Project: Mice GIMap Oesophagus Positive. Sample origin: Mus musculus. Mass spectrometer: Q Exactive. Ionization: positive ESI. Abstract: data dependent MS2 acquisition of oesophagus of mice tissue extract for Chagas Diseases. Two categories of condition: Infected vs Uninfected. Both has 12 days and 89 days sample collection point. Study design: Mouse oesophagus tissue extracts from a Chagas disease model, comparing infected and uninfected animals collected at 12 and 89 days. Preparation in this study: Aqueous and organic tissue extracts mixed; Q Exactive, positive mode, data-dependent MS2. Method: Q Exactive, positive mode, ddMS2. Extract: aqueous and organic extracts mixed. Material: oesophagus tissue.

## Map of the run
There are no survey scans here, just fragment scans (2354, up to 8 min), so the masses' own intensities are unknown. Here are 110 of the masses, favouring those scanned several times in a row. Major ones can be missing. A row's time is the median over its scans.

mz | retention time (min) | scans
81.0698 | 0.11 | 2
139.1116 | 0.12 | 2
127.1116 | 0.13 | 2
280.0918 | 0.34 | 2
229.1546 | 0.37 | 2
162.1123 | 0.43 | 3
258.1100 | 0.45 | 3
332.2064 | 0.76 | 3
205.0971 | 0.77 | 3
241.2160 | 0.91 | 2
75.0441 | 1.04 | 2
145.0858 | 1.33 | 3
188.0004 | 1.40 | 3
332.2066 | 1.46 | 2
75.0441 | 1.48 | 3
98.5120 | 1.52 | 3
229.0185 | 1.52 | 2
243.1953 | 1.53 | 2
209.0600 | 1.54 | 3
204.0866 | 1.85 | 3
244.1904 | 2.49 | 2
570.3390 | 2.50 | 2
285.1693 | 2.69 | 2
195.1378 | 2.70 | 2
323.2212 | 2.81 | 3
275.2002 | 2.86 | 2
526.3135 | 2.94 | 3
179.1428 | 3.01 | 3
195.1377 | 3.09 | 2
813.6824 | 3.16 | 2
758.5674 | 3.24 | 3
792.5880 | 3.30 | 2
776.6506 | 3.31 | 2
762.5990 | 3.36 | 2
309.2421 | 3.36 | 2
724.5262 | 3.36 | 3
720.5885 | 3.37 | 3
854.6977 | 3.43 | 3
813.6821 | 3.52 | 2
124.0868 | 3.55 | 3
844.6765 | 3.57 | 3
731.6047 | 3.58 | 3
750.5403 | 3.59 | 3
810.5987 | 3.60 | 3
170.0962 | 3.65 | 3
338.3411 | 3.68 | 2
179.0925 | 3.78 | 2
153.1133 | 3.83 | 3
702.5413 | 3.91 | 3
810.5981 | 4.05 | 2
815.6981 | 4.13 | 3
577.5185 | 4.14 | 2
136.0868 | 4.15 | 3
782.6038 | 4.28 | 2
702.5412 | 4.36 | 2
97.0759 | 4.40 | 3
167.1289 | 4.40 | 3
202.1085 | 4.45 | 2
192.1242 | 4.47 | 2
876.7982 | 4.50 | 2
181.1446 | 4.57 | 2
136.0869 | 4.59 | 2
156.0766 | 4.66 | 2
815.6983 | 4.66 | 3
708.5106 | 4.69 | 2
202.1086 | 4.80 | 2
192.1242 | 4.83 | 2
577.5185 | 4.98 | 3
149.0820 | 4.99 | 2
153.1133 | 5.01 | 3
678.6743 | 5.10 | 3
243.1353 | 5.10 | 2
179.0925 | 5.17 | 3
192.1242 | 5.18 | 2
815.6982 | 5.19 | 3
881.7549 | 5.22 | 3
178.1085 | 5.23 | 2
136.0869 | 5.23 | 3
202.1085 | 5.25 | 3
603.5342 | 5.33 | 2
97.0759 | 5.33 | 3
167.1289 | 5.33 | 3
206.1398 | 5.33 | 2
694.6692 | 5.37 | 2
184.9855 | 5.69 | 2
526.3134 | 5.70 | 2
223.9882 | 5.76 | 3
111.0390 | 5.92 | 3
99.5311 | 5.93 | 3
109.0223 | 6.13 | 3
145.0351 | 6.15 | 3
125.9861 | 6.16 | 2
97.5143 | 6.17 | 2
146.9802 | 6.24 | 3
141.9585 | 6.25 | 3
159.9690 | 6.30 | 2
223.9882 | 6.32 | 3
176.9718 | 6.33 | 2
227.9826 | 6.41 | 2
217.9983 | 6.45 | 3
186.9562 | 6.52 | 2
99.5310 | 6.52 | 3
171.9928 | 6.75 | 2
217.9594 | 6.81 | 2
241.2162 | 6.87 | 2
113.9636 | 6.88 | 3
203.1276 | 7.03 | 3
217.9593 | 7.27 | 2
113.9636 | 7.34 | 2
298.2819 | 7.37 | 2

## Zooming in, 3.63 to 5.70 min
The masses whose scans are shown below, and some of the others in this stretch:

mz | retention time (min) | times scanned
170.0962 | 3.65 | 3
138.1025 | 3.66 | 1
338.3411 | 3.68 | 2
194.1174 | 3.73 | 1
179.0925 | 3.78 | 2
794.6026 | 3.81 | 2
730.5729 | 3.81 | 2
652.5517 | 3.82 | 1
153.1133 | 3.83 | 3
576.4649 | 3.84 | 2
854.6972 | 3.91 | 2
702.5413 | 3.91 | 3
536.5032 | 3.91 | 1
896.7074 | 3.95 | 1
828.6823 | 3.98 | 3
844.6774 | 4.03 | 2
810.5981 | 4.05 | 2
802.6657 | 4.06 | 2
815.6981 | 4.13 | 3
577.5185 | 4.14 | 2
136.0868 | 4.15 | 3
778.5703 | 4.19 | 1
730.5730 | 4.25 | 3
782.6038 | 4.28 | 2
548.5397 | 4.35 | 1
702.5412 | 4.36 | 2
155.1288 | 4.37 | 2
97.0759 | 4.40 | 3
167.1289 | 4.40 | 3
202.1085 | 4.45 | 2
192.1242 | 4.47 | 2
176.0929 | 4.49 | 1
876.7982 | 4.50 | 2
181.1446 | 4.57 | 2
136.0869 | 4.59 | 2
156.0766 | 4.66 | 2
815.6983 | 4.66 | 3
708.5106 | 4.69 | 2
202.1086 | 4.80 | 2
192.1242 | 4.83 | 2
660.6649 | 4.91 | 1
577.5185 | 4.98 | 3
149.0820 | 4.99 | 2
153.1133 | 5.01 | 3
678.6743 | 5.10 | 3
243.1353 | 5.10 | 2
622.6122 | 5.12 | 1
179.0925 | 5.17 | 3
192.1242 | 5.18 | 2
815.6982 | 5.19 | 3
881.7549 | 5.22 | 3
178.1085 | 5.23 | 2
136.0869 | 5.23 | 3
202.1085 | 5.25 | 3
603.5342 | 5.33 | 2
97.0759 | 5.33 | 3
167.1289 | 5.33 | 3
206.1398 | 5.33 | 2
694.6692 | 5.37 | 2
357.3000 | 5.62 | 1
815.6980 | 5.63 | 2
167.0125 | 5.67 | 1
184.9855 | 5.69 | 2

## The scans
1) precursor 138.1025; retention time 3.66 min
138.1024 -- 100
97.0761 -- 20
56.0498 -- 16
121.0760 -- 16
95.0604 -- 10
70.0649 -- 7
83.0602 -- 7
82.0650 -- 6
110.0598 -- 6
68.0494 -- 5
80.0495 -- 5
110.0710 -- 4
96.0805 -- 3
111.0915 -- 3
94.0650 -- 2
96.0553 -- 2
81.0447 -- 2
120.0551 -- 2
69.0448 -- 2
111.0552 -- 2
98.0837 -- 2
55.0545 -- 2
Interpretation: The ion is C7H12N3+.
Peak assignments: m/z 55.0545 C4H7+ (C3H5N3 lost) | m/z 56.0498 C3H6N+ (C4H6N2 lost) | m/z 68.0494 C4H6N+ (C3H6N2 lost) | m/z 69.0448 C3H5N2+ (C4H7N lost) | m/z 70.0649 C4H8N+ (C3H4N2 lost) | m/z 80.0495 C5H6N+ (C2H6N2 lost) | m/z 81.0447 C4H5N2+ (C3H7N lost) | m/z 82.0650 C5H8N+ (C2H4N2 lost) | m/z 83.0602 C4H7N2+ (C3H5N lost) | m/z 94.0650 C6H8N+ (CH4N2 lost) | m/z 95.0604 C5H7N2+ (C2H5N lost) | m/z 96.0553 C4H6N3+ (C3H6 lost) | m/z 96.0805 C6H10N+ (CH2N2 lost) | m/z 97.0761 C5H9N2+ (C2H3N lost) | m/z 110.0710 C5H8N3+ (C2H4 lost) | m/z 111.0915 C6H11N2+ (HCN lost) | m/z 121.0760 C7H9N2+ (NH3 lost) | m/z 138.1024 precursor

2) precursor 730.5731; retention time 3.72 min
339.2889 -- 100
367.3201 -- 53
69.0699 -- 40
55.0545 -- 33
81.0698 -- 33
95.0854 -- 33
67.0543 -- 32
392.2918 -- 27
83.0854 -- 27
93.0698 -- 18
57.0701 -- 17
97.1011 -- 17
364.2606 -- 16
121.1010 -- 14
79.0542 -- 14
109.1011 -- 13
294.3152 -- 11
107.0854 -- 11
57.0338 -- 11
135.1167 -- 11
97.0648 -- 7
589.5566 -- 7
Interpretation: The ion is C41H81NO7P+. Likely class: Glycerophospholipids.
Peak assignments: m/z 55.0545 C4H7+ | m/z 57.0338 C3H5O+ | m/z 57.0701 C4H9+ | m/z 67.0543 C5H7+ | m/z 69.0699 C5H9+ | m/z 79.0542 C6H7+ | m/z 81.0698 C6H9+ | m/z 83.0854 C6H11+ | m/z 93.0698 C7H9+ | m/z 95.0854 C7H11+ | m/z 97.0648 C6H9O+ | m/z 97.1011 C7H13+ | m/z 107.0854 C8H11+ | m/z 109.1011 C8H13+ | m/z 135.1167 C10H15+ | m/z 294.3152 C20H40N+ | m/z 339.2889 C21H39O3+ | m/z 364.2606 C18H39NO4P+ | m/z 367.3201 C23H43O3+ | m/z 392.2918 C20H43NO4P+ | m/z 589.5566 C39H73O3+

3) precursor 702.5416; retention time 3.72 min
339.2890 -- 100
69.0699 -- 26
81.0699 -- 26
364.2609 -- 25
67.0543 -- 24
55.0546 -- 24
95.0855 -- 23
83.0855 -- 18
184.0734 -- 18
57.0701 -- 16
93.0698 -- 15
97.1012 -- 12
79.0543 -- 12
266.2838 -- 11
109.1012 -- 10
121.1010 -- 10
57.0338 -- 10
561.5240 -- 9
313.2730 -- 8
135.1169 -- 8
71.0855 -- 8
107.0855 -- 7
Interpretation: The ion is C39H77NO7P+. Likely class: Glycerophospholipids.
Peak assignments: m/z 55.0546 C4H7+ | m/z 57.0338 C3H5O+ | m/z 57.0701 C4H9+ | m/z 67.0543 C5H7+ | m/z 69.0699 C5H9+ | m/z 71.0855 C5H11+ | m/z 79.0543 C6H7+ | m/z 81.0699 C6H9+ | m/z 83.0855 C6H11+ | m/z 93.0698 C7H9+ | m/z 95.0855 C7H11+ | m/z 97.1012 C7H13+ | m/z 107.0855 C8H11+ | m/z 109.1012 C8H13+ | m/z 135.1169 C10H15+ | m/z 184.0734 C5H15NO4P+ | m/z 266.2838 C18H36N+ | m/z 313.2730 C19H37O3+ | m/z 339.2890 C21H39O3+ | m/z 364.2609 C18H39NO4P+ | m/z 561.5240 C37H69O3+

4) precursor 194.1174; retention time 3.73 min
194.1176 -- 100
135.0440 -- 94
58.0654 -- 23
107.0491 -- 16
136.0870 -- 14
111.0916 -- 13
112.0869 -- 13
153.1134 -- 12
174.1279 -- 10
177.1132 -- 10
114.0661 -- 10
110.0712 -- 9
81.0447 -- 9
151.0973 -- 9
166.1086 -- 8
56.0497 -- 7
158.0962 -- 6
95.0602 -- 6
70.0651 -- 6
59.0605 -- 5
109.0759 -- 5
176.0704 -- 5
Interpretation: The ion is C11H16NO2+.
Peak assignments: m/z 56.0497 C3H6N+ | m/z 58.0654 C3H8N+ | m/z 70.0651 C4H8N+ | m/z 107.0491 C7H7O+ (C4H9NO lost) | m/z 135.0440 C8H7O2+ (C3H9N lost) | m/z 158.0962 C11H12N+ (2 H2O lost) | m/z 194.1176 precursor

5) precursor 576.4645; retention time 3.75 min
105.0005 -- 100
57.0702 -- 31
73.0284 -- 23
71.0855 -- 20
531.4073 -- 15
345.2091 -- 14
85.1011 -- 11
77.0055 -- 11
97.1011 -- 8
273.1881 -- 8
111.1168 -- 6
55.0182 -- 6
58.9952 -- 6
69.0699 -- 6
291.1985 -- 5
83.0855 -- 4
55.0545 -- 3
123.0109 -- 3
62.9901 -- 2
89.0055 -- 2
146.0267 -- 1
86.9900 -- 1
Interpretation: C32H66NO5S+; most likely C32H62O5S as [M+NH4]+. No structure assigned. Likely class: Carboxylic acids and derivatives.
Peak assignments: m/z 55.0182 C3H3O+ | m/z 57.0702 C4H9+ | m/z 58.9952 C2H3S+ | m/z 69.0699 C5H9+ | m/z 71.0855 C5H11+ | m/z 73.0284 C3H5O2+ | m/z 77.0055 C2H5OS+ | m/z 85.1011 C6H13+ | m/z 97.1011 C7H13+ | m/z 105.0005 C3H5O2S+ | m/z 111.1168 C8H15+ | m/z 273.1881 C15H29O2S+ | m/z 291.1985 C15H31O3S+ | m/z 531.4073 C30H59O5S+ (C2H7N lost)
Possible structures for C32H62O5S [M+NH4]+ (probability): CCCCCCCCCCCCCCOC(=O)CCS(=O)CCC(=O)OCCCCCCCCCCCC (in silico) 20% | other 80%

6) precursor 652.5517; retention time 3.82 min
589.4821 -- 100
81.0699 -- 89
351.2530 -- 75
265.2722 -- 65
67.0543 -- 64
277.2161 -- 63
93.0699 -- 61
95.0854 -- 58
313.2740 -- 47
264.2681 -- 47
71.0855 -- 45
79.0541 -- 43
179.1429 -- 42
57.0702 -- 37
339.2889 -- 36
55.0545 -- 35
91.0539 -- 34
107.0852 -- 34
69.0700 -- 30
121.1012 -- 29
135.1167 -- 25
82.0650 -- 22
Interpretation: The ion is C39H74NO6+. Likely class: Glycerolipids.
Peak assignments: m/z 55.0545 C4H7+ | m/z 57.0702 C4H9+ | m/z 67.0543 C5H7+ | m/z 69.0700 C5H9+ | m/z 71.0855 C5H11+ | m/z 79.0541 C6H7+ | m/z 81.0699 C6H9+ | m/z 91.0539 C7H7+ | m/z 93.0699 C7H9+ | m/z 95.0854 C7H11+ | m/z 107.0852 C8H11+ | m/z 135.1167 C10H15+ | m/z 179.1429 C12H19O+ | m/z 264.2681 C18H34N+ | m/z 277.2161 C18H29O2+ | m/z 313.2740 C19H37O3+ | m/z 339.2889 C21H39O3+ | m/z 351.2530 C21H35O4+ | m/z 589.4821 C37H65O5+

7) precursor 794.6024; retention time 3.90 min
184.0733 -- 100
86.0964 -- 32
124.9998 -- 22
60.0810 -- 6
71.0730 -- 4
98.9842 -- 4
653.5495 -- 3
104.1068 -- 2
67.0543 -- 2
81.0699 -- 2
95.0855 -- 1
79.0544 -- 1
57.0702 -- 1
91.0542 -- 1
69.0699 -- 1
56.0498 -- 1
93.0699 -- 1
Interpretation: The ion is C44H86NNaO7P+. Likely class: Glycerophospholipids. Another ion of the same compound would help confirm this.
Peak assignments: m/z 60.0810 C3H10N+ | m/z 86.0964 C5H12N+

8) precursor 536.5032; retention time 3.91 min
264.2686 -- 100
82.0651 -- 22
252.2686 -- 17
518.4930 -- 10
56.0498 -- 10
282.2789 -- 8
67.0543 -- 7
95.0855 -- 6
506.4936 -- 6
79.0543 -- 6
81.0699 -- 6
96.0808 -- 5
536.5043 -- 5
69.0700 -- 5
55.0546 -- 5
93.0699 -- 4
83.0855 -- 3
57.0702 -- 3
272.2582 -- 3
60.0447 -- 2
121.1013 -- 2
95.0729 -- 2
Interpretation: Level 3: Cer 18:1;O2/16:1 | C34H65NO3 | [M+H]+. Double-bond positions are not determined.
Peak assignments: m/z 55.0546 C4H7+ | m/z 56.0498 C3H6N+ | m/z 67.0543 C5H7+ | m/z 69.0700 C5H9+ | m/z 79.0543 C6H7+ | m/z 81.0699 C6H9+ | m/z 82.0651 C5H8N+ | m/z 93.0699 C7H9+ | m/z 95.0855 C7H11+ | m/z 96.0808 C6H10N+ | m/z 252.2686 C17H34N+ | m/z 264.2686 C18H34N+ | m/z 282.2789 C18H36NO+ | m/z 506.4936 C33H64NO2+ (CH2O lost) | m/z 518.4930 C34H64NO2+ (H2O lost) | m/z 536.5043 precursor

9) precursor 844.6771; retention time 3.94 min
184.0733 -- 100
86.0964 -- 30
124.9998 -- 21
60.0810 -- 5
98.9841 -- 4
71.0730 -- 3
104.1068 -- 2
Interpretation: Fragments are those of a phosphatidylcholine. Mass fits PC 40:1, C48H94NO8P, as [M+H]+.
Peak assignments: m/z 60.0810 C3H10N+ | m/z 86.0964 C5H12N+ | m/z 124.9998 C2H6O4P+ | m/z 184.0733 C5H15NO4P+

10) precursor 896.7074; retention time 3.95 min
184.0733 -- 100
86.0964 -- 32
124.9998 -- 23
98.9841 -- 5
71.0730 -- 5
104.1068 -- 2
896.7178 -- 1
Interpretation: Level 3: PC 44:3 | C52H98NO8P | [M+H]+.
Peak assignments: m/z 86.0964 C5H12N+ | m/z 98.9841 H4O4P+ | m/z 124.9998 C2H6O4P+ | m/z 184.0733 C5H15NO4P+ | m/z 896.7178 precursor

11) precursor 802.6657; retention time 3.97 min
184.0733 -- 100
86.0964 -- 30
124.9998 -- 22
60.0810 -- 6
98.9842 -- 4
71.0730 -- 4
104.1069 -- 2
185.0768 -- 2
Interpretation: Lipid: PC O-38:1 (C46H92NO7P, [M+H]+).
Peak assignments: m/z 60.0810 C3H10N+ | m/z 86.0964 C5H12N+ | m/z 124.9998 C2H6O4P+ | m/z 184.0733 C5H15NO4P+

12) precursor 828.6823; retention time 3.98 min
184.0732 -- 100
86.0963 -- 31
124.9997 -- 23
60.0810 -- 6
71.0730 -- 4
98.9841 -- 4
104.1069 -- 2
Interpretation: [M+H]+ of PC O-40:2, C48H94NO7P (rule-based lipid annotation). Sum composition; the individual chains are not resolved.
Peak assignments: m/z 60.0810 C3H10N+ | m/z 86.0963 C5H12N+ | m/z 124.9997 C2H6O4P+ | m/z 184.0732 C5H15NO4P+

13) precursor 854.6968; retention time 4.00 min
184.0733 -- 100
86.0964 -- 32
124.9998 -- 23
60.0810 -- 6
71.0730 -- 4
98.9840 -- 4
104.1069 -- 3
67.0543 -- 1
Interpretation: ether phosphatidylcholine; PC O-42:3; C50H96NO7P; [M+H]+.
Peak assignments: m/z 60.0810 C3H10N+ | m/z 86.0964 C5H12N+ | m/z 124.9998 C2H6O4P+ | m/z 184.0733 C5H15NO4P+

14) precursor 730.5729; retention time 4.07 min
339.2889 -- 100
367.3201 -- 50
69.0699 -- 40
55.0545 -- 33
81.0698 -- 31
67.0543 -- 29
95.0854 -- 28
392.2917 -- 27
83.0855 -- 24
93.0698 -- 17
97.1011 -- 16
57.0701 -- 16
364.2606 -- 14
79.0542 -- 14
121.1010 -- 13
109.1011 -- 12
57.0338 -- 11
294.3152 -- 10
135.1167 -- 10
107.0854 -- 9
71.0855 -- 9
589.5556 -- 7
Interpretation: Lipid PE O-36:2 (C41H80NO7P, [M+H]+); chains and positions are not fixed.
Peak assignments: m/z 55.0545 C4H7+ | m/z 57.0338 C3H5O+ | m/z 57.0701 C4H9+ | m/z 67.0543 C5H7+ | m/z 69.0699 C5H9+ | m/z 71.0855 C5H11+ | m/z 79.0542 C6H7+ | m/z 81.0698 C6H9+ | m/z 83.0855 C6H11+ | m/z 93.0698 C7H9+ | m/z 95.0854 C7H11+ | m/z 97.1011 C7H13+ | m/z 107.0854 C8H11+ | m/z 109.1011 C8H13+ | m/z 135.1167 C10H15+ | m/z 294.3152 C20H40N+ | m/z 339.2889 C21H39O3+ | m/z 364.2606 C18H39NO4P+ | m/z 367.3201 C23H43O3+ | m/z 392.2917 C20H43NO4P+ | m/z 589.5556 C39H73O3+

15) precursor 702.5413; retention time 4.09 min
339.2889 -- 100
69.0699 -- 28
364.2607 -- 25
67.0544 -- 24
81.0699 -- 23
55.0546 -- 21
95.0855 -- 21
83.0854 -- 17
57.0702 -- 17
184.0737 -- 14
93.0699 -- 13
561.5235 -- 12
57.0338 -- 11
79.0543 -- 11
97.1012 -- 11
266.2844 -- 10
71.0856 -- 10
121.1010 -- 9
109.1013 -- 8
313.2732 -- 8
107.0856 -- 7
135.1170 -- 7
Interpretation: The ion is C39H77NO7P+. Likely class: Glycerophospholipids.
Peak assignments: m/z 55.0546 C4H7+ | m/z 57.0338 C3H5O+ | m/z 57.0702 C4H9+ | m/z 67.0544 C5H7+ | m/z 69.0699 C5H9+ | m/z 71.0856 C5H11+ | m/z 79.0543 C6H7+ | m/z 81.0699 C6H9+ | m/z 83.0854 C6H11+ | m/z 93.0699 C7H9+ | m/z 95.0855 C7H11+ | m/z 97.1012 C7H13+ | m/z 107.0856 C8H11+ | m/z 109.1013 C8H13+ | m/z 135.1170 C10H15+ | m/z 184.0737 C5H15NO4P+ | m/z 266.2844 C18H36N+ | m/z 313.2732 C19H37O3+ | m/z 339.2889 C21H39O3+ | m/z 364.2607 C18H39NO4P+ | m/z 561.5235 C37H69O3+

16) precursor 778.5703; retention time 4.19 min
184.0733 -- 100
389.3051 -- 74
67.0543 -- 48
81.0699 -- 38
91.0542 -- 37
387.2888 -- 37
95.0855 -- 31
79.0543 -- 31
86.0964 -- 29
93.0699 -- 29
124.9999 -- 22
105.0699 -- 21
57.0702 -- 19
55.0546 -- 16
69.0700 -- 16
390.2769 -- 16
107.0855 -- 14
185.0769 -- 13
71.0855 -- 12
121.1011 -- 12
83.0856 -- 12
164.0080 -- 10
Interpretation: The ion is C43H82NNaO7P+. Likely class: Glycerophospholipids. Another ion of the same compound would help confirm this.
Peak assignments: m/z 55.0546 C4H7+ | m/z 57.0702 C4H9+ | m/z 67.0543 C5H7+ | m/z 69.0700 C5H9+ | m/z 71.0855 C5H11+ | m/z 79.0543 C6H7+ | m/z 81.0699 C6H9+ | m/z 83.0856 C6H11+ | m/z 86.0964 C5H12N+ | m/z 91.0542 C7H7+ | m/z 93.0699 C7H9+ | m/z 95.0855 C7H11+ | m/z 105.0699 C8H9+ | m/z 107.0855 C8H11+ | m/z 164.0080 C2H8NNaO4P+ | m/z 387.2888 C25H39O3+ | m/z 389.3051 C25H41O3+

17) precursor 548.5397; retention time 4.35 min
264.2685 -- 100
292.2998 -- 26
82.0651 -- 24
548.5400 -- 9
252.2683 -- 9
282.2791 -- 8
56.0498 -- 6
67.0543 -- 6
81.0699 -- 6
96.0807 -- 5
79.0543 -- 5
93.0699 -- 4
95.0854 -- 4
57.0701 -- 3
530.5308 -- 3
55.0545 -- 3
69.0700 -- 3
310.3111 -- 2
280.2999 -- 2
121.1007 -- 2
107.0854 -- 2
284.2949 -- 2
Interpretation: ceramide; Cer 18:1;O2/18:0; C36H71NO3; [M+H-H2O]+. Double-bond positions are not determined.
Peak assignments: m/z 56.0498 C3H6N+ | m/z 67.0543 C5H7+ | m/z 79.0543 C6H7+ | m/z 81.0699 C6H9+ | m/z 82.0651 C5H8N+ | m/z 93.0699 C7H9+ | m/z 95.0854 C7H11+ | m/z 96.0807 C6H10N+ | m/z 252.2683 C17H34N+ | m/z 264.2685 C18H34N+ | m/z 282.2791 C18H36NO+ | m/z 292.2998 C20H38N+ | m/z 548.5400 precursor

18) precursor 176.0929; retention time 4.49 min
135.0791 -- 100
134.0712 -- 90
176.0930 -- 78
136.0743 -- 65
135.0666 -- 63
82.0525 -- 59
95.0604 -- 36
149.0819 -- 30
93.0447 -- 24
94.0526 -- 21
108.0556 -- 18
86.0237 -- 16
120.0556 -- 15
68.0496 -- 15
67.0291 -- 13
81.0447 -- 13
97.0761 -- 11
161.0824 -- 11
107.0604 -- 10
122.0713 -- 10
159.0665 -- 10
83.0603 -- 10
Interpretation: The ion is C8H10N5+.
Peak assignments: m/z 67.0291 C3H3N2+ | m/z 68.0496 C4H6N+ | m/z 81.0447 C4H5N2+ (C4H5N3 lost) | m/z 83.0603 C4H7N2+ (C4H3N3 lost) | m/z 93.0447 C5H5N2+ (C3H5N3 lost) | m/z 94.0526 C5H6N2+• | m/z 95.0604 C5H7N2+ (C3H3N3 lost) | m/z 107.0604 C6H7N2+ (C2H3N3 lost) | m/z 108.0556 C5H6N3+ (C3H4N2 lost) | m/z 120.0556 C6H6N3+ (C2H4N2 lost) | m/z 122.0713 C6H8N3+ (C2H2N2 lost) | m/z 134.0712 C7H8N3+ (CH2N2 lost) | m/z 135.0666 C6H7N4+ (C2H3N lost) | m/z 135.0791 C7H9N3+• | m/z 136.0743 C6H8N4+• | m/z 149.0819 C7H9N4+ (HCN lost) | m/z 159.0665 C8H7N4+ (NH3 lost) | m/z 176.0930 precursor

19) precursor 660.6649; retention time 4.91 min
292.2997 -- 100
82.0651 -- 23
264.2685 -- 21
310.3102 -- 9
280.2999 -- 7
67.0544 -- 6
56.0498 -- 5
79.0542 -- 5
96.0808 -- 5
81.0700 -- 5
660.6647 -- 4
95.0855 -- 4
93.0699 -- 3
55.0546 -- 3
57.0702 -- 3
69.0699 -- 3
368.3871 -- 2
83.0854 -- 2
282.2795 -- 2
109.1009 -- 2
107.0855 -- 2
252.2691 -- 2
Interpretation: The ion is C44H86NO2+. Likely class: Sphingolipids.
Peak assignments: m/z 56.0498 C3H6N+ | m/z 67.0544 C5H7+ | m/z 79.0542 C6H7+ | m/z 81.0700 C6H9+ | m/z 82.0651 C5H8N+ | m/z 96.0808 C6H10N+ | m/z 264.2685 C18H34N+ | m/z 280.2999 C19H38N+ | m/z 292.2997 C20H38N+ | m/z 310.3102 C20H40NO+ | m/z 660.6647 precursor

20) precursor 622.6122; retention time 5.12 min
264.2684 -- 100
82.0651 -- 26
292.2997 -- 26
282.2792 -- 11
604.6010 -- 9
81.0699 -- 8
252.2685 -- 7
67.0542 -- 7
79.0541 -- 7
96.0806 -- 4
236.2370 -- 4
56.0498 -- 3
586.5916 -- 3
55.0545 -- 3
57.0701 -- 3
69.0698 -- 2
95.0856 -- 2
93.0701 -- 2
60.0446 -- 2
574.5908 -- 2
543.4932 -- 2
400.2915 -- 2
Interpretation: The fragments point to ceramide: Cer 18:1;O2/22:0, C40H79NO3, [M+H]+.
Peak assignments: m/z 67.0542 C5H7+ | m/z 79.0541 C6H7+ | m/z 81.0699 C6H9+ | m/z 82.0651 C5H8N+ | m/z 252.2685 C17H34N+ | m/z 264.2684 C18H34N+ | m/z 282.2792 C18H36NO+ | m/z 292.2997 C20H38N+ | m/z 604.6010 C40H78NO2+ (H2O lost)

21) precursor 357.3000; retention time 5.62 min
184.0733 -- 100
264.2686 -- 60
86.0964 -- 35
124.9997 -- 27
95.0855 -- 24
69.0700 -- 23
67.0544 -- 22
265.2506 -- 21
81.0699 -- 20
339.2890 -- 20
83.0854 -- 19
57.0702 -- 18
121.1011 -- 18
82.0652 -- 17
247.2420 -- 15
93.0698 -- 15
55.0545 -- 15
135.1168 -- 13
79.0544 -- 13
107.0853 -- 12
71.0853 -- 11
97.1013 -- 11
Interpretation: Precursor loses H2O to 339.2890. Fragments with one fitting formula: 135.1168 C10H15+, 107.0853 C8H11+, 97.1013 C7H13+, 95.0855 C7H11+, 93.0698 C7H9+, 86.0964 C5H12N+, 83.0854 C6H11+, 82.0652 C5H8N+, 81.0699 C6H9+, 79.0544 C6H7+, 71.0853 C5H11+, 69.0700 C5H9+, 67.0544 C5H7+, 57.0702 C4H9+, 55.0545 C4H7+. Formula: undetermined. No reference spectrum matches.

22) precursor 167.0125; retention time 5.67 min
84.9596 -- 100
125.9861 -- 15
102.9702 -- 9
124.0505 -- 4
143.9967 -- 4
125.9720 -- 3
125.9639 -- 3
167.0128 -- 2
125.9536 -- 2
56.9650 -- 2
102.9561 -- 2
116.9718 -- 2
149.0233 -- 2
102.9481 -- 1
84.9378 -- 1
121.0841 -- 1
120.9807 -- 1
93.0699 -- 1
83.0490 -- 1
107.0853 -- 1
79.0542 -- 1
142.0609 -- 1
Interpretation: Reads as inorganic or metal-containing ion.

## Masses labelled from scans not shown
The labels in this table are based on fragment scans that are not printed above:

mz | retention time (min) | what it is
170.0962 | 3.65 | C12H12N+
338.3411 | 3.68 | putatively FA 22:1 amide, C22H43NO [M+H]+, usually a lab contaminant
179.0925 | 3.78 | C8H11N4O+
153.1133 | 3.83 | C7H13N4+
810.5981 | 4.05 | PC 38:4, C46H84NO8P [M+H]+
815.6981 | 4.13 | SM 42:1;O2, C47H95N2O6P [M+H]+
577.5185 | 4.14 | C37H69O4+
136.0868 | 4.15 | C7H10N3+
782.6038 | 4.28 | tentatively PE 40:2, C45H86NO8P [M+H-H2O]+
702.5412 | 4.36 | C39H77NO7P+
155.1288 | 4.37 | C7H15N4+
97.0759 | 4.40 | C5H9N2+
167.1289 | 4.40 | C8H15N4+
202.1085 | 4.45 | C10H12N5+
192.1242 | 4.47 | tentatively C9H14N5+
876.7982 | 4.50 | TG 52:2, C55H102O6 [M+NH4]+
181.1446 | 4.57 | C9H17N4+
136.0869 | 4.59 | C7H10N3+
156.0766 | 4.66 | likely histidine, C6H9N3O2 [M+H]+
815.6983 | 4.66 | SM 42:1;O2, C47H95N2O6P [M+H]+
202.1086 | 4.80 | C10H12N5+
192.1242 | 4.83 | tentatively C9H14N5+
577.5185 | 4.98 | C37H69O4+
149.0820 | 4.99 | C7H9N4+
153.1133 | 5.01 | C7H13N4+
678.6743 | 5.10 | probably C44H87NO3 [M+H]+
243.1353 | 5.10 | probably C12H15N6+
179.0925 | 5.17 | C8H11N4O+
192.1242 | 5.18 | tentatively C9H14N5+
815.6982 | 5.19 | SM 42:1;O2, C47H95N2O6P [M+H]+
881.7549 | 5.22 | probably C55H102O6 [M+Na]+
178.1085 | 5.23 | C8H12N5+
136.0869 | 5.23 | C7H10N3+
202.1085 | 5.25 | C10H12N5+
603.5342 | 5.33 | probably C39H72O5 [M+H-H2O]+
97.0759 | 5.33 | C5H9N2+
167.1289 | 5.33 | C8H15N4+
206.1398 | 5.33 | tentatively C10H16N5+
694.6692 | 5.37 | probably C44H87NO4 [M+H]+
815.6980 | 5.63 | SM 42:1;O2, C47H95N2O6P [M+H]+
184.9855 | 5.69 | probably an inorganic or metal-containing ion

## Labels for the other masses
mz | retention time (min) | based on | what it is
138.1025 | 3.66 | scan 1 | C7H12N3+
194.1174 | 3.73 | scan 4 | C11H16NO2+
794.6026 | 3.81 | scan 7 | probably C44H86NNaO7P+
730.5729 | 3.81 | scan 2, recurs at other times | C41H81NO7P+ (perhaps background, or a peak's tail)
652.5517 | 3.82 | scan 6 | C39H74NO6+
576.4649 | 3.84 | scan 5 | probably C32H62O5S [M+NH4]+
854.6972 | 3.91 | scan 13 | PC O-42:3, C50H96NO7P [M+H]+
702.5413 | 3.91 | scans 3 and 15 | C39H77NO7P+
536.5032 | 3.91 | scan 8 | Cer 18:1;O2/16:1, C34H65NO3 [M+H]+
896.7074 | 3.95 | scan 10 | PC 44:3, C52H98NO8P [M+H]+
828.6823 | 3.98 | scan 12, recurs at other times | PC O-40:2, C48H94NO7P [M+H]+ (perhaps background, or a peak's tail)
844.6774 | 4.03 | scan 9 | PC 40:1, C48H94NO8P [M+H]+
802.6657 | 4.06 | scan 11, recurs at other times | PC O-38:1, C46H92NO7P [M+H]+ (perhaps background, or a peak's tail)
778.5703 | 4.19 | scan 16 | probably C43H82NNaO7P+
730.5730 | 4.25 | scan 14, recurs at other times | PE O-36:2, C41H80NO7P [M+H]+ (perhaps background, or a peak's tail)
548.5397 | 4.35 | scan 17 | Cer 18:1;O2/18:0, C36H71NO3 [M+H-H2O]+
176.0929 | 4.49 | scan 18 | C8H10N5+
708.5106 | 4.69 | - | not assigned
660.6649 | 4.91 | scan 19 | C44H86NO2+
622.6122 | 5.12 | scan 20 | Cer 18:1;O2/22:0, C40H79NO3 [M+H]+
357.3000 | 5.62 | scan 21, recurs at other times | not assigned (perhaps background, or a peak's tail)
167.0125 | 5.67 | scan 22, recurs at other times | probably an inorganic or metal-containing ion (perhaps background, or a peak's tail)